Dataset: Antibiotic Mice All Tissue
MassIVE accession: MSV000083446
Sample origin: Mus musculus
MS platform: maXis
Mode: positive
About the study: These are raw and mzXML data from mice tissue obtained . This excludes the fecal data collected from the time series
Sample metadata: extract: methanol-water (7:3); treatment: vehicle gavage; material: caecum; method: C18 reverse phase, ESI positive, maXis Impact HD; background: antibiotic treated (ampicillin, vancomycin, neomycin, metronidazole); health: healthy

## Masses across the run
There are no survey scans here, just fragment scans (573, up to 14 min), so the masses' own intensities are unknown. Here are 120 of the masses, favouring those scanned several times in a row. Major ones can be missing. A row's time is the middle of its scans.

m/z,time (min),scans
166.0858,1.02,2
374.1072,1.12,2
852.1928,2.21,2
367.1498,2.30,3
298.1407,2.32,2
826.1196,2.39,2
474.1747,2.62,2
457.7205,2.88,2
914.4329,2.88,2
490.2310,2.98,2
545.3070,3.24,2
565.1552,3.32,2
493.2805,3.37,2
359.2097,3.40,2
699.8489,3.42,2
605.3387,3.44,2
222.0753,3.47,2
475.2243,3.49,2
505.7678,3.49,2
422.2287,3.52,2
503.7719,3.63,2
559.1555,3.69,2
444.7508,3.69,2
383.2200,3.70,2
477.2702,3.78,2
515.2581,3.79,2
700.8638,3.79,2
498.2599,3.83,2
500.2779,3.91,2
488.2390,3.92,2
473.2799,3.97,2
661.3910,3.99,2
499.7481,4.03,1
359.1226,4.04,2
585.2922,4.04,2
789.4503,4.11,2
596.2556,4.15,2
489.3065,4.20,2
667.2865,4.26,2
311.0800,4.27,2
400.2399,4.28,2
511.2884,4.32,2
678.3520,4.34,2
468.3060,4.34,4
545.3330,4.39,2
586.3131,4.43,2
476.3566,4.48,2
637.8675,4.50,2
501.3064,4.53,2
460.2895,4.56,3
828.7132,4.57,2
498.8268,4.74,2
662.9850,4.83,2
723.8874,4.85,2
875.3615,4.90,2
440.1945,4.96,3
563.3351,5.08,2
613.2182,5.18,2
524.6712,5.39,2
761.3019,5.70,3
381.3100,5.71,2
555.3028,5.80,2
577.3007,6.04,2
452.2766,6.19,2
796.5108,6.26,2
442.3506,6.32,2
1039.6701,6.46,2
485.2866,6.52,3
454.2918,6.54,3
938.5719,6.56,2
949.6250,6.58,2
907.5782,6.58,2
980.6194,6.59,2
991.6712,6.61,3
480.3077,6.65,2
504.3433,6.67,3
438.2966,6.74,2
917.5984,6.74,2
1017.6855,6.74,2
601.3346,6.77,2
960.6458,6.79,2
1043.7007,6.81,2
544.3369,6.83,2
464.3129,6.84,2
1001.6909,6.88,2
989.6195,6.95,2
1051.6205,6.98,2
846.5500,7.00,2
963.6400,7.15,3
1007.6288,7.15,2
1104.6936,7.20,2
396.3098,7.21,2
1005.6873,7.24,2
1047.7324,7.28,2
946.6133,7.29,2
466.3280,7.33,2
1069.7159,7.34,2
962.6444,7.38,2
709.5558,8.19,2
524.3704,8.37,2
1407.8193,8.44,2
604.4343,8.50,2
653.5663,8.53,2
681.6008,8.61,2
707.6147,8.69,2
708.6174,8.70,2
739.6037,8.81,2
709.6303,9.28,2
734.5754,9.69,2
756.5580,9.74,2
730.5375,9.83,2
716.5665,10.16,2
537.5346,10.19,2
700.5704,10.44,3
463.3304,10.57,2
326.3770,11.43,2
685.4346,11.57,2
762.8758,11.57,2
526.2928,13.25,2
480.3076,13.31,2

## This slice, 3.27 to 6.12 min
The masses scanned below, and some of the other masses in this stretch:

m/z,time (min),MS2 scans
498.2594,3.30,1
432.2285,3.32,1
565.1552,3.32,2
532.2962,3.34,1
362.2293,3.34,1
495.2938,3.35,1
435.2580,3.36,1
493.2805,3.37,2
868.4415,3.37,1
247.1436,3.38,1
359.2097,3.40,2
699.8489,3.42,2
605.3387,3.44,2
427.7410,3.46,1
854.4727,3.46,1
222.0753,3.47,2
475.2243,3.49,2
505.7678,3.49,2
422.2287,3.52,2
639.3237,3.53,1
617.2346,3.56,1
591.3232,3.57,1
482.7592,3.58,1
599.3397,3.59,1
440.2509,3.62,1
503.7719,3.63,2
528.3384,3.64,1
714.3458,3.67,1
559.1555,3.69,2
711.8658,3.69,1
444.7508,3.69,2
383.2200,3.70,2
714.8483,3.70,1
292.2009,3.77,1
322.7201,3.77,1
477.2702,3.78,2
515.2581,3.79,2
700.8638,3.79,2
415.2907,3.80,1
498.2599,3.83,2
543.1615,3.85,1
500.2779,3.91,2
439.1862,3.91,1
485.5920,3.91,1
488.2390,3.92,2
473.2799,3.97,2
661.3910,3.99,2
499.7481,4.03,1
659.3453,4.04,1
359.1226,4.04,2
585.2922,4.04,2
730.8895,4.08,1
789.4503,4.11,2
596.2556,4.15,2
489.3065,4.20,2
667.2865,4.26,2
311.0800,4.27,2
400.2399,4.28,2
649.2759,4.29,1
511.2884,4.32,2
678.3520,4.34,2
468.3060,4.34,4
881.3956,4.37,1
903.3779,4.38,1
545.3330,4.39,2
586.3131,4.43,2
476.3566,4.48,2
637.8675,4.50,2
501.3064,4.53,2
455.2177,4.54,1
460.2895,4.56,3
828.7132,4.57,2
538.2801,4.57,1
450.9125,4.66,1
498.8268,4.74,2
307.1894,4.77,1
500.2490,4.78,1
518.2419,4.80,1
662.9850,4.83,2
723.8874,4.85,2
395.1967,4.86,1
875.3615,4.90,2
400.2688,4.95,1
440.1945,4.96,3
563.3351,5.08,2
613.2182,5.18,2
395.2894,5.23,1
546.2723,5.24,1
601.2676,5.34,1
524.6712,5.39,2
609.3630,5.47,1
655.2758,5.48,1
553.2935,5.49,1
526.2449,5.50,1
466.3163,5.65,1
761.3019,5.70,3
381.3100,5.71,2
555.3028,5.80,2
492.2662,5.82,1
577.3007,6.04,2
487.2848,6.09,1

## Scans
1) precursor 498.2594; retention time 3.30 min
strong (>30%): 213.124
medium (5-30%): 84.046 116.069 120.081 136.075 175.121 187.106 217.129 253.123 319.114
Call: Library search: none. Formula: undetermined. Small ions: 120.081 C8H10N+, 116.069 C5H10NO2+.

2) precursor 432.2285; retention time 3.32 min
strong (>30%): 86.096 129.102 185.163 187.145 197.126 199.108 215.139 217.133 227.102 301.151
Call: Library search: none. Formula: undetermined. Small ions: 86.096 C5H12N+.

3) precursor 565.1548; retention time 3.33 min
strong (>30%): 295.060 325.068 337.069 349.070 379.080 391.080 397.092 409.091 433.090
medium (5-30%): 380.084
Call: Ion formula C26H29O14+; adduct and structure open. Confidence 1.00. Likely class: Flavonoids.
Peaks:
- 295.060 = C17H11O5+
- 325.068 = C18H13O6+
- 337.069 = C19H13O6+
- 397.092 = C21H17O8+
- 433.090 = C24H17O8+

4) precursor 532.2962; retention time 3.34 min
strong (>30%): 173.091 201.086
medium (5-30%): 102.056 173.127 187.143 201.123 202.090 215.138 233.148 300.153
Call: Likely formula C23H41N5O9 ([M+H]+, ion C23H42N5O9+). Confidence 0.95. Likely class: Carboxylic acids and derivatives.
Peaks:
- 102.056 = C4H8NO2+
- 201.086 = C8H13N2O4+
- 201.123 = C9H17N2O3+
- 215.138 = C10H19N2O3+

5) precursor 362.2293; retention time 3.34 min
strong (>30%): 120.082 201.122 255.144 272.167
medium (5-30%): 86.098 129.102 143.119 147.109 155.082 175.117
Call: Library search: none. Formula: undetermined. Small ions: 143.119 C7H15N2O+.

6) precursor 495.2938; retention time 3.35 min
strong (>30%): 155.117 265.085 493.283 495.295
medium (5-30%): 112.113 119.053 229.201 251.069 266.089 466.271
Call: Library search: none. Formula: undetermined. Small ions: 112.113 C7H14N+.

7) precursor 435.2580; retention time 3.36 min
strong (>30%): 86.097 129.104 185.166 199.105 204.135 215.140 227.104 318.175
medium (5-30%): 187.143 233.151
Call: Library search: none. Formula: undetermined. Small ions: 86.097 C5H12N+.

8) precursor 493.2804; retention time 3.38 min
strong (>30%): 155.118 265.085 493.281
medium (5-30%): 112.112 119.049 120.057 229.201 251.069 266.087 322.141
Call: [M+H]+ of C28H36N4O4; a weak lead is O=C1C2c3cc(ccc3OC2c2ccc(O)cc2)C2CC(O)=NCCCN1CCCCNCCCN2 or something close to it. Confidence 0.51.
Peaks:
- 112.112 = C7H14N+
- 119.049 = C8H7O+
- 120.057 = C8H8O+•
- 155.118 = C8H15N2O+
- 229.201 = C11H25N4O+
- 265.085 = C17H13O3+
- 493.281 = precursor
Chance of each structure for C28H36N4O4 [M+H]+:
- 0.35 O=C1C2c3cc(ccc3OC2c2ccc(O)cc2)C2CC(O)=NCCCN1CCCCNCCCN2
- 0.12 O=C1CC2NCCCNCCCCN(CCCN1)C(=O)C=Cc1ccc(O)c(c1)Oc1ccc2cc1
- 0.11 O=C1CC2NCCCNCCCCN(CCCN1)C(=O)C1c3c(cccc32)OC1c1ccc(O)cc1
- 0.06 O=C1CC2NCCCCNCCCN(CCCN1)C(=O)C1c3cc2ccc3OC1c1ccc(O)cc1
- 0.36 something else

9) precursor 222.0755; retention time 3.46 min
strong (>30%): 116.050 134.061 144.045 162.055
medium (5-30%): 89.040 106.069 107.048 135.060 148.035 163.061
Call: Likely formula C11H11NO4 ([M+H]+, ion C11H12NO4+). Confidence 0.99. Likely class: Indoles and derivatives.
Peaks:
- 107.048 = C7H7O+
- 116.050 = C8H6N+
- 134.061 = C8H8NO+ loss of C3H4O3
- 144.045 = C9H6NO+ loss of C2H6O3
- 162.055 = C9H8NO2+ loss of C2H4O2
- 163.061 = C9H9NO2+•
Chance of each structure for C11H11NO4 [M+H]+:
- 0.22 3,5-dihydroxy-3-(2-oxopropyl)-1H-indol-2-one, CC(=O)CC1(O)C(=O)Nc2ccc(O)cc21
- 0.16 Methyl 5-hydroxyoxindole-3-acetate, COC(=O)CC1C(=O)Nc2ccc(O)cc21
- 0.03 (7-hydroxy-2-oxo-3,4-dihydro-1H-quinolin-3-yl) acetate, CC(=O)OC1Cc2ccc(O)cc2NC1=O
- 0.59 something else

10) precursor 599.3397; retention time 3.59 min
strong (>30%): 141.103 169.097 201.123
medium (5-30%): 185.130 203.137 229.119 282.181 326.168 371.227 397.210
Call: Likely formula C27H46N6O9 ([M+H]+, ion C27H47N6O9+). Confidence 0.97. Likely class: Polypeptides.
Peaks:
- 141.103 = C7H13N2O+
- 169.097 = C8H13N2O2+
- 201.123 = C9H17N2O3+
- 282.181 = C14H24N3O3+
- 326.168 = C10H24N5O7+
- 397.210 = C18H29N4O6+

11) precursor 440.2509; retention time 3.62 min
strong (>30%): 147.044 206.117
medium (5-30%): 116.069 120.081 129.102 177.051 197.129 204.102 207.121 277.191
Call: Likely formula C25H33N3O4 ([M+H]+, ion C25H34N3O4+). Confidence 0.90.
Peaks:
- 120.081 = C8H10N+
- 129.102 = C6H13N2O+
- 147.044 = C9H7O2+
- 197.129 = C10H17N2O2+
- 204.102 = C12H14NO2+
- 206.117 = C12H16NO2+
- 277.191 = C16H25N2O2+
Chance of each structure for C25H33N3O4 [M+H]+:
- 0.19 O=C(C=Cc1ccc(O)cc1)NCCCCNCCCNC(=O)CCc1ccc(O)cc1 (in silico)
- 0.81 something else

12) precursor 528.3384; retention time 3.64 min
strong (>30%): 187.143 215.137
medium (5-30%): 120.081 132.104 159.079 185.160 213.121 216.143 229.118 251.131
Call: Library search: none. Formula: undetermined. Small ions: 120.081 C8H10N+.

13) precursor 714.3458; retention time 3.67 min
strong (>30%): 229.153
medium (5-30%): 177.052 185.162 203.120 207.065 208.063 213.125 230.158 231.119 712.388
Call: Ion formula probably C34H48N7O10+. A better scan would help confirm this. Confidence 0.67.
Peaks:
- 177.052 = C6H5N6O+
- 231.119 = C7H15N6O3+

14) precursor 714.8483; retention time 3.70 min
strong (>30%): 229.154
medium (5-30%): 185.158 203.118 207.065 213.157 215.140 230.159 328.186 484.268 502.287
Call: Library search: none. Formula: undetermined.

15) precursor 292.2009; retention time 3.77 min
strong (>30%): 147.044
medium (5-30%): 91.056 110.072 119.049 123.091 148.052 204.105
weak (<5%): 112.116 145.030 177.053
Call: Likely formula C16H25N3O2 ([M+H]+, ion C16H26N3O2+). Confidence 0.92.
Peaks:
- 110.072 = C5H8N3+
- 119.049 = C8H7O+
- 123.091 = C7H11N2+
- 147.044 = C9H7O2+
Chance of each structure for C16H25N3O2 [M+H]+:
- 0.18 p-Coumaroyl spermidine, NCCCNCCCCNC(=O)C=Cc1ccc(O)cc1
- 0.16 NCCCCNCCCNC(=O)C=Cc1ccc(O)cc1 (in silico)
- 0.66 something else

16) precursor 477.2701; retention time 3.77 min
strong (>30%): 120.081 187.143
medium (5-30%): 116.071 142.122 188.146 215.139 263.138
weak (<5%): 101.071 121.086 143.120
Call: Likely formula C24H36N4O6 ([M+H]+, ion C24H37N4O6+). Confidence 0.98. Likely class: Polypeptides.
Peaks:
- 116.071 = C5H10NO2+
- 120.081 = C8H10N+
- 142.122 = C8H16NO+
- 187.143 = C9H19N2O2+
- 215.139 = C10H19N2O3+
- 263.138 = C14H19N2O3+
Chance of each structure for C24H36N4O6 [M+H]+:
- 0.13 CCC(C)C(NC(=O)C(N)C(C)O)C(=O)NC(Cc1ccccc1)C(=O)N1CCCC1C(=O)O (in silico)
- 0.08 CC(C)CC(NC(=O)C(N)C(C)O)C(=O)NC(Cc1ccccc1)C(=O)N1CCCC1C(=O)O (in silico)
- 0.79 something else

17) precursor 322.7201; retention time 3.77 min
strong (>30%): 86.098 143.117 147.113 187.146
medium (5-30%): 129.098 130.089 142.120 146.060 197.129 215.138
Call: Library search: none. Formula: undetermined.

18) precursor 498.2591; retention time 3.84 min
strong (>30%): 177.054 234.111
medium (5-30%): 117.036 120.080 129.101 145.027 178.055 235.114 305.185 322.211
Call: Likely formula C27H35N3O6 ([M+H]+, ion C27H36N3O6+). Confidence 0.94.
Peaks:
- 120.080 = C8H10N+
- 129.101 = C6H13N2O+
- 145.027 = C9H5O2+
- 177.054 = C10H9O3+
- 234.111 = C13H16NO3+
- 305.185 = C17H25N2O3+
- 322.211 = C17H28N3O3+

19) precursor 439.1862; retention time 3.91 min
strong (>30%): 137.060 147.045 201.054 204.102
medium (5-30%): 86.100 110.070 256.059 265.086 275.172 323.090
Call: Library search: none. Formula: undetermined.

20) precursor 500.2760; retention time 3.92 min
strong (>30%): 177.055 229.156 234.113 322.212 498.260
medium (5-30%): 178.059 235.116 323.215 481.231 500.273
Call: Likely formula C27H37N3O6 ([M+H]+, ion C27H38N3O6+). Confidence 0.96.
Peaks:
- 177.055 = C10H9O3+
- 229.156 = C11H21N2O3+
- 234.113 = C13H16NO3+
- 322.212 = C17H28N3O3+
- 500.273 = precursor
Chance of each structure for C27H37N3O6 [M+H]+:
- 0.16 COc1cc(C=CC(=O)NCCCNCCCCNC(=O)CCc2ccc(O)c(OC)c2)ccc1O (in silico)
- 0.84 something else

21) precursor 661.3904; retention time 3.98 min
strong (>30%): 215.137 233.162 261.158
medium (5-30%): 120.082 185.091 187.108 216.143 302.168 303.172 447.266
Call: Likely formula C33H52N6O8 ([M+H]+, ion C33H53N6O8+). Confidence 0.96. Likely class: Polypeptides.
Peaks:
- 120.082 = C8H10N+
- 185.091 = C8H13N2O3+
- 187.108 = C8H15N2O3+
- 261.158 = C15H21N2O2+
- 302.168 = C8H24N5O7+
Chance of each structure for C33H52N6O8 [M+H]+:
- 0.09 CC(C)CC(NC(=O)C(N)Cc1ccccc1)C(=O)NC(C(=O)NC(CO)C(=O)N1CCCC1C(=O)NC(C(=O)O)C(C)C)C(C)C (in silico)
- 0.05 CCC(C)C(NC(=O)C(N)Cc1ccccc1)C(=O)NC(C(=O)NC(CO)C(=O)N1CCCC1C(=O)NC(C(=O)O)C(C)C)C(C)C (in silico)
- 0.86 something else

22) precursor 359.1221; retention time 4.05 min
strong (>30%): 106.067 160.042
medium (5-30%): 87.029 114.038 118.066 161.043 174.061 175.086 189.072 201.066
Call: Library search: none. Formula: undetermined. Small ions: 118.066 C8H8N+.

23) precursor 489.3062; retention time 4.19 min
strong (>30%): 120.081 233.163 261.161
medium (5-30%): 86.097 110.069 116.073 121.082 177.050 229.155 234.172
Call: Likely formula C26H40N4O5 ([M+H]+, ion C26H41N4O5+). Confidence 0.94. Likely class: Polypeptides.
Peaks:
- 86.097 = C5H12N+
- 120.081 = C8H10N+
- 177.050 = C5H9N2O5+
- 229.155 = C11H21N2O3+
- 233.163 = C14H21N2O+
- 234.172 = C14H22N2O+•
- 261.161 = C15H21N2O2+

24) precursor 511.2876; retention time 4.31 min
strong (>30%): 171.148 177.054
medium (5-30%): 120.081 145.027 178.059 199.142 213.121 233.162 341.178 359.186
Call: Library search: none. Formula: undetermined. Small ions: 120.081 C8H10N+.

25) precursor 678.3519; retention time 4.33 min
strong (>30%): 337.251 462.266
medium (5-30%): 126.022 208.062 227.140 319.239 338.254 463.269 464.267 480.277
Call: Likely formula C32H55NO12S ([M+H]+, ion C32H56NO12S+). Confidence 0.95. Likely class: Steroids and steroid derivatives.
Peaks:
- 126.022 = C2H8NO3S+
- 208.062 = C7H14NO4S+
- 319.239 = C24H31+
- 337.251 = C24H33O+
Chance of each structure for C32H55NO12S [M+H]+:
- 0.43 CC(CCC(=O)NCCS(=O)(=O)O)C1CCC2C3C(O)CC4CC(OC5OC(CO)C(O)C(O)C5O)CCC4(C)C3CC(O)C12C
- 0.57 something else

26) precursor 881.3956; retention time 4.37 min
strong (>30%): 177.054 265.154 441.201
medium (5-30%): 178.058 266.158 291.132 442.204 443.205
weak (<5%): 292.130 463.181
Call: Ion formula C48H57N4O12+; adduct and structure open. Confidence 0.97.
Peaks:
- 177.054 = C10H9O3+
- 265.154 = C14H21N2O3+
- 441.201 = C24H29N2O6+

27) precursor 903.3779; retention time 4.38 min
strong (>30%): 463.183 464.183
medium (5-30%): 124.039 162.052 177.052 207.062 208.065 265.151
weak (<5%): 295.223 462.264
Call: Ion formula C48H56N4NaO12+; adduct and structure open. Another ion of the same compound would help confirm this. Confidence 0.95.
Peaks:
- 124.039 = C6H6NO2+
- 162.052 = C7H9NNaO2+
- 177.052 = C8H10NaO3+

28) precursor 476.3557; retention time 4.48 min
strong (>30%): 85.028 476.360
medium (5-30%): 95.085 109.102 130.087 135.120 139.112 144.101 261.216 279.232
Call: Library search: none. Formula: undetermined. Small ions: 85.028 C4H5O2+.

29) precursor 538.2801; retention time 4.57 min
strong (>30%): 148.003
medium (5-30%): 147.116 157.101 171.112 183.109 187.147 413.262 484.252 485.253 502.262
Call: Taurocholic acid, CC(CCC(=O)NCCS(=O)(=O)O)C1CCC2C3C(O)CC4CC(O)CCC4(C)C3CC(O)C12C or a close isomer (C26H45NO7S, [M+Na]+). Confidence 0.93. Likely class: Steroids and steroid derivatives.
Peaks:
- 147.116 = C11H15+
- 157.101 = C12H13+
- 187.147 = C14H19+
- 413.262 = C22H39NO4S+•
Chance of each structure for C26H45NO7S [M+Na]+:
- 0.30 Taurocholic acid, CC(CCC(=O)NCCS(=O)(=O)O)C1CCC2C3C(O)CC4CC(O)CCC4(C)C3CC(O)C12C
- 0.15 CC(CCC(=O)NCCS(=O)(=O)O)C1CCC2C3CC(O)C4CC(O)CCC4(C)C3CC(O)C12C
- 0.07 CC(CCC(=O)NCCS(=O)(=O)O)C1CCC2C3(O)CCC4CC(O)CCC4(C)C3CC(O)C12C
- 0.05 taurohyocholic acid, CC(CCC(=O)NCCS(=O)(=O)O)C1CCC2C3C(O)C(O)C4CC(O)CCC4(C)C3CCC12C
- 0.05 CC(CCC(=O)NCCS(=O)(=O)O)C1C(O)CC2C3C(O)CC4CC(O)CCC4(C)C3CCC21C
- 0.38 something else

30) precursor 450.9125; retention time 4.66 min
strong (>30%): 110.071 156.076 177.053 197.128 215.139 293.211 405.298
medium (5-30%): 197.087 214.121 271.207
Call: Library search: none. Formula: undetermined.

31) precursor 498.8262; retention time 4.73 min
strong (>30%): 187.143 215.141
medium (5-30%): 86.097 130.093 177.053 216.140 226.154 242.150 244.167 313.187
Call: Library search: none. Formula: undetermined. Small ions: 86.097 C5H12N+.

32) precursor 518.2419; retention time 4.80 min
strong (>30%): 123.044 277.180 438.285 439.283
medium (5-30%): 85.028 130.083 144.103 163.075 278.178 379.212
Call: Likely formula C24H39NO9S ([M+H]+, ion C24H40NO9S+). Confidence 0.76.
Peaks:
- 85.028 = C4H5O2+
- 123.044 = C7H7O2+
- 144.103 = C7H14NO2+
- 163.075 = C10H11O2+
- 277.180 = C17H25O3+
- 278.178 = C13H28NO3S+
- 438.285 = C24H40NO6+ loss of SO3
Chance of each structure for C24H39NO9S [M+H]+:
- 0.22 C[N+](C)(C)CC(CC(=O)[O-])OC(=O)CCCCCCCCCCc1cc(O)cc(OS(=O)(=O)O)c1 (in silico)
- 0.78 something else

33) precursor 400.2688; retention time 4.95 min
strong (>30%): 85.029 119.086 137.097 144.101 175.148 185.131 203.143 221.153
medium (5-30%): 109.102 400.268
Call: [M+H]+ of CAR 14:2;O2, C21H37NO6 (rule-based lipid annotation).
Peaks:
- 85.029 = C4H5O2+
- 109.102 = C8H13+
- 119.086 = C9H11+
- 137.097 = C9H13O+
- 144.101 = C7H14NO2+
- 175.148 = C13H19+
- 185.131 = C14H17+
- 203.143 = C14H19O+
- 221.153 = C14H21O2+
- 400.268 = precursor

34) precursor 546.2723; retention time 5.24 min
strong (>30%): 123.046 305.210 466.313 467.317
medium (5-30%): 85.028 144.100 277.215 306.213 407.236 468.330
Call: Likely formula C26H43NO9S ([M+H]+, ion C26H44NO9S+). Confidence 0.91.
Peaks:
- 85.028 = C4H5O2+
- 277.215 = C18H29O2+
- 305.210 = C19H29O3+
- 466.313 = C26H44NO6+ loss of SO3
Chance of each structure for C26H43NO9S [M+H]+:
- 0.22 C[N+](C)(C)CC(CC(=O)[O-])OC(=O)CCCCCCCCCCCCc1cc(O)cc(OS(=O)(=O)O)c1 (in silico)
- 0.78 something else

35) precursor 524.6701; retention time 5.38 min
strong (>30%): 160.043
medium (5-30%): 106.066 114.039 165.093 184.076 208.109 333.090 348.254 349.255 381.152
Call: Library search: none. Formula: undetermined.

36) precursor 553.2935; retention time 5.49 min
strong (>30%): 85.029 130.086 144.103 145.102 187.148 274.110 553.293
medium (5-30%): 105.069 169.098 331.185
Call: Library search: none. Formula: undetermined. Small ions: 144.103 C7H14NO2+, 85.029 C4H5O2+.

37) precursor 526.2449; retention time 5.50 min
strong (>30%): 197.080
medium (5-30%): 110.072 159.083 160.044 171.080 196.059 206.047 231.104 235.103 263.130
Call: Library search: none. Formula: undetermined.

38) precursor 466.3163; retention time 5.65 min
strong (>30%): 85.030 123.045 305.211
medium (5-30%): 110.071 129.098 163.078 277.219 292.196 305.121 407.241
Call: Ion formula probably C26H44NO6+. Confidence 0.80.
Peaks:
- 123.045 = C7H7O2+
- 305.211 = C19H29O3+
- 407.241 = C23H35O6+ loss of C3H9N

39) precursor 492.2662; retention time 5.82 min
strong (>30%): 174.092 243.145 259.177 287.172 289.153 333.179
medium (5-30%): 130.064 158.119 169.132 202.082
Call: Ion formula probably C25H38N3O7+. Confidence 0.52.
Peaks:
- 130.064 = C9H8N+
- 169.132 = C9H17N2O+
- 174.092 = C11H12NO+
- 202.082 = C7H12N3O4+
- 289.153 = C16H21N2O3+
- 333.179 = C18H25N2O4+

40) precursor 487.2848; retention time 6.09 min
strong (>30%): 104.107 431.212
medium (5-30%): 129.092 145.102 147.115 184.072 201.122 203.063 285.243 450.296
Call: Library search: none. Formula: undetermined. Small ions: 145.102 C11H13+, 129.092 C7H13O2+, 104.107 C5H14NO+.

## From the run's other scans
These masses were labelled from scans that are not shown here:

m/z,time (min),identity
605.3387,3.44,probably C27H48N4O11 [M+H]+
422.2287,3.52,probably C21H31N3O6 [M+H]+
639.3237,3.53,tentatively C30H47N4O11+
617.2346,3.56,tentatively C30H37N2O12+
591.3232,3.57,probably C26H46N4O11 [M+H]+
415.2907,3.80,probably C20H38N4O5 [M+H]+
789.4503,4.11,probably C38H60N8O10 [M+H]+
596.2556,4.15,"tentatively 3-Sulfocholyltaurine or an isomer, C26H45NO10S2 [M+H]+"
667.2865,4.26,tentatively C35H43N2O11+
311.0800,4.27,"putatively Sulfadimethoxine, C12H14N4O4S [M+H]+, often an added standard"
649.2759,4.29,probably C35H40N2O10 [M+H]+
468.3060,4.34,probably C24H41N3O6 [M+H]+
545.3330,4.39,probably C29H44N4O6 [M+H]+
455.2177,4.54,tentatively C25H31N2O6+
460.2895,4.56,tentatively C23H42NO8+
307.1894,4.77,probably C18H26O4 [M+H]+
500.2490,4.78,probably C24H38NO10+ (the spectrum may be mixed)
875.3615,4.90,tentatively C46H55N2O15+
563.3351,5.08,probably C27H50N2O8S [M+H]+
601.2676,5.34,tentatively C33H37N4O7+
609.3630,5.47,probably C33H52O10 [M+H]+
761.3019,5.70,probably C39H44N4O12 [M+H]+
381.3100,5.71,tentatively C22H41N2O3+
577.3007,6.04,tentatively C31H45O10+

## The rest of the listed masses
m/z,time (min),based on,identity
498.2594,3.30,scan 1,unknown
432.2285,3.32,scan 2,unknown
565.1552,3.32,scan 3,C26H29O14+
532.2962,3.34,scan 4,probably C23H41N5O9 [M+H]+
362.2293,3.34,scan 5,unknown
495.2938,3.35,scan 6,unknown
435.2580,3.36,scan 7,unknown
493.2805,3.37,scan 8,"tentatively O=C1C2c3cc(ccc3OC2c2ccc(O)cc2)C2CC(O)=NCCCN1CCCCNCCCN2 or an isomer, C28H36N4O4 [M+H]+"
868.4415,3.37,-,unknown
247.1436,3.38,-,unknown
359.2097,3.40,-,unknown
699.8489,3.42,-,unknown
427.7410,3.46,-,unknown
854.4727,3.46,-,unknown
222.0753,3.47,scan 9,probably C11H11NO4 [M+H]+
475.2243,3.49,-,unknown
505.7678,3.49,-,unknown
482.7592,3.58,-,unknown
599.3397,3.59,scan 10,probably C27H46N6O9 [M+H]+
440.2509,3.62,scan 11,probably C25H33N3O4 [M+H]+
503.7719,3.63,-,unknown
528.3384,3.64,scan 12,unknown
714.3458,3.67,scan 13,tentatively C34H48N7O10+
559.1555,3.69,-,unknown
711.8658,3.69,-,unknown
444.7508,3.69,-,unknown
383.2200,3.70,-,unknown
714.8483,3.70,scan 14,unknown
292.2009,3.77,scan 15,probably C16H25N3O2 [M+H]+
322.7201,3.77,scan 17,unknown
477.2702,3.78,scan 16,probably C24H36N4O6 [M+H]+
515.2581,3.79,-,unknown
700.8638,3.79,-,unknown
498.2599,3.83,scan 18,probably C27H35N3O6 [M+H]+
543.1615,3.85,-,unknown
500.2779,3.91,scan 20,probably C27H37N3O6 [M+H]+
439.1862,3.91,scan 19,unknown
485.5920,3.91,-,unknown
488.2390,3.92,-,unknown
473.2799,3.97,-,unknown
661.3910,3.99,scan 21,probably C33H52N6O8 [M+H]+
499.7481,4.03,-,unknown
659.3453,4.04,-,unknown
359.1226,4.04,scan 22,unknown
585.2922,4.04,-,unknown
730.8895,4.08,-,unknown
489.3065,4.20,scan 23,probably C26H40N4O5 [M+H]+
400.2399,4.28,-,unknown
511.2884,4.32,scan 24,unknown
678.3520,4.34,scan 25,probably C32H55NO12S [M+H]+
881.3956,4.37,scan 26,C48H57N4O12+
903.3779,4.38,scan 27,probably C48H56N4NaO12+
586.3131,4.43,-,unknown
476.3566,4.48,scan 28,unknown
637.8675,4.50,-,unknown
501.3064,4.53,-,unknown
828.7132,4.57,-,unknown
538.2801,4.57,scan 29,"Taurocholic acid or an isomer, C26H45NO7S [M+Na]+"
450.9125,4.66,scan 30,unknown
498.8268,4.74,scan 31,unknown
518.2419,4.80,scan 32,probably C24H39NO9S [M+H]+
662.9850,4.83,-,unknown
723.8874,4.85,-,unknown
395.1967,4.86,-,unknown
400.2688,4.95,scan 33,"CAR 14:2;O2, C21H37NO6 [M+H]+"
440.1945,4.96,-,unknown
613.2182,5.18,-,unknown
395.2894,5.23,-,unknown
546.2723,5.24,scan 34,probably C26H43NO9S [M+H]+
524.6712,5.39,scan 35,unknown
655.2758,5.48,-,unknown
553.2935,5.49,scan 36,unknown
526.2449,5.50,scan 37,unknown
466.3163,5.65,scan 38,tentatively C26H44NO6+
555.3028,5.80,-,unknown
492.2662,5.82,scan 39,tentatively C25H38N3O7+
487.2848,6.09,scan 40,unknown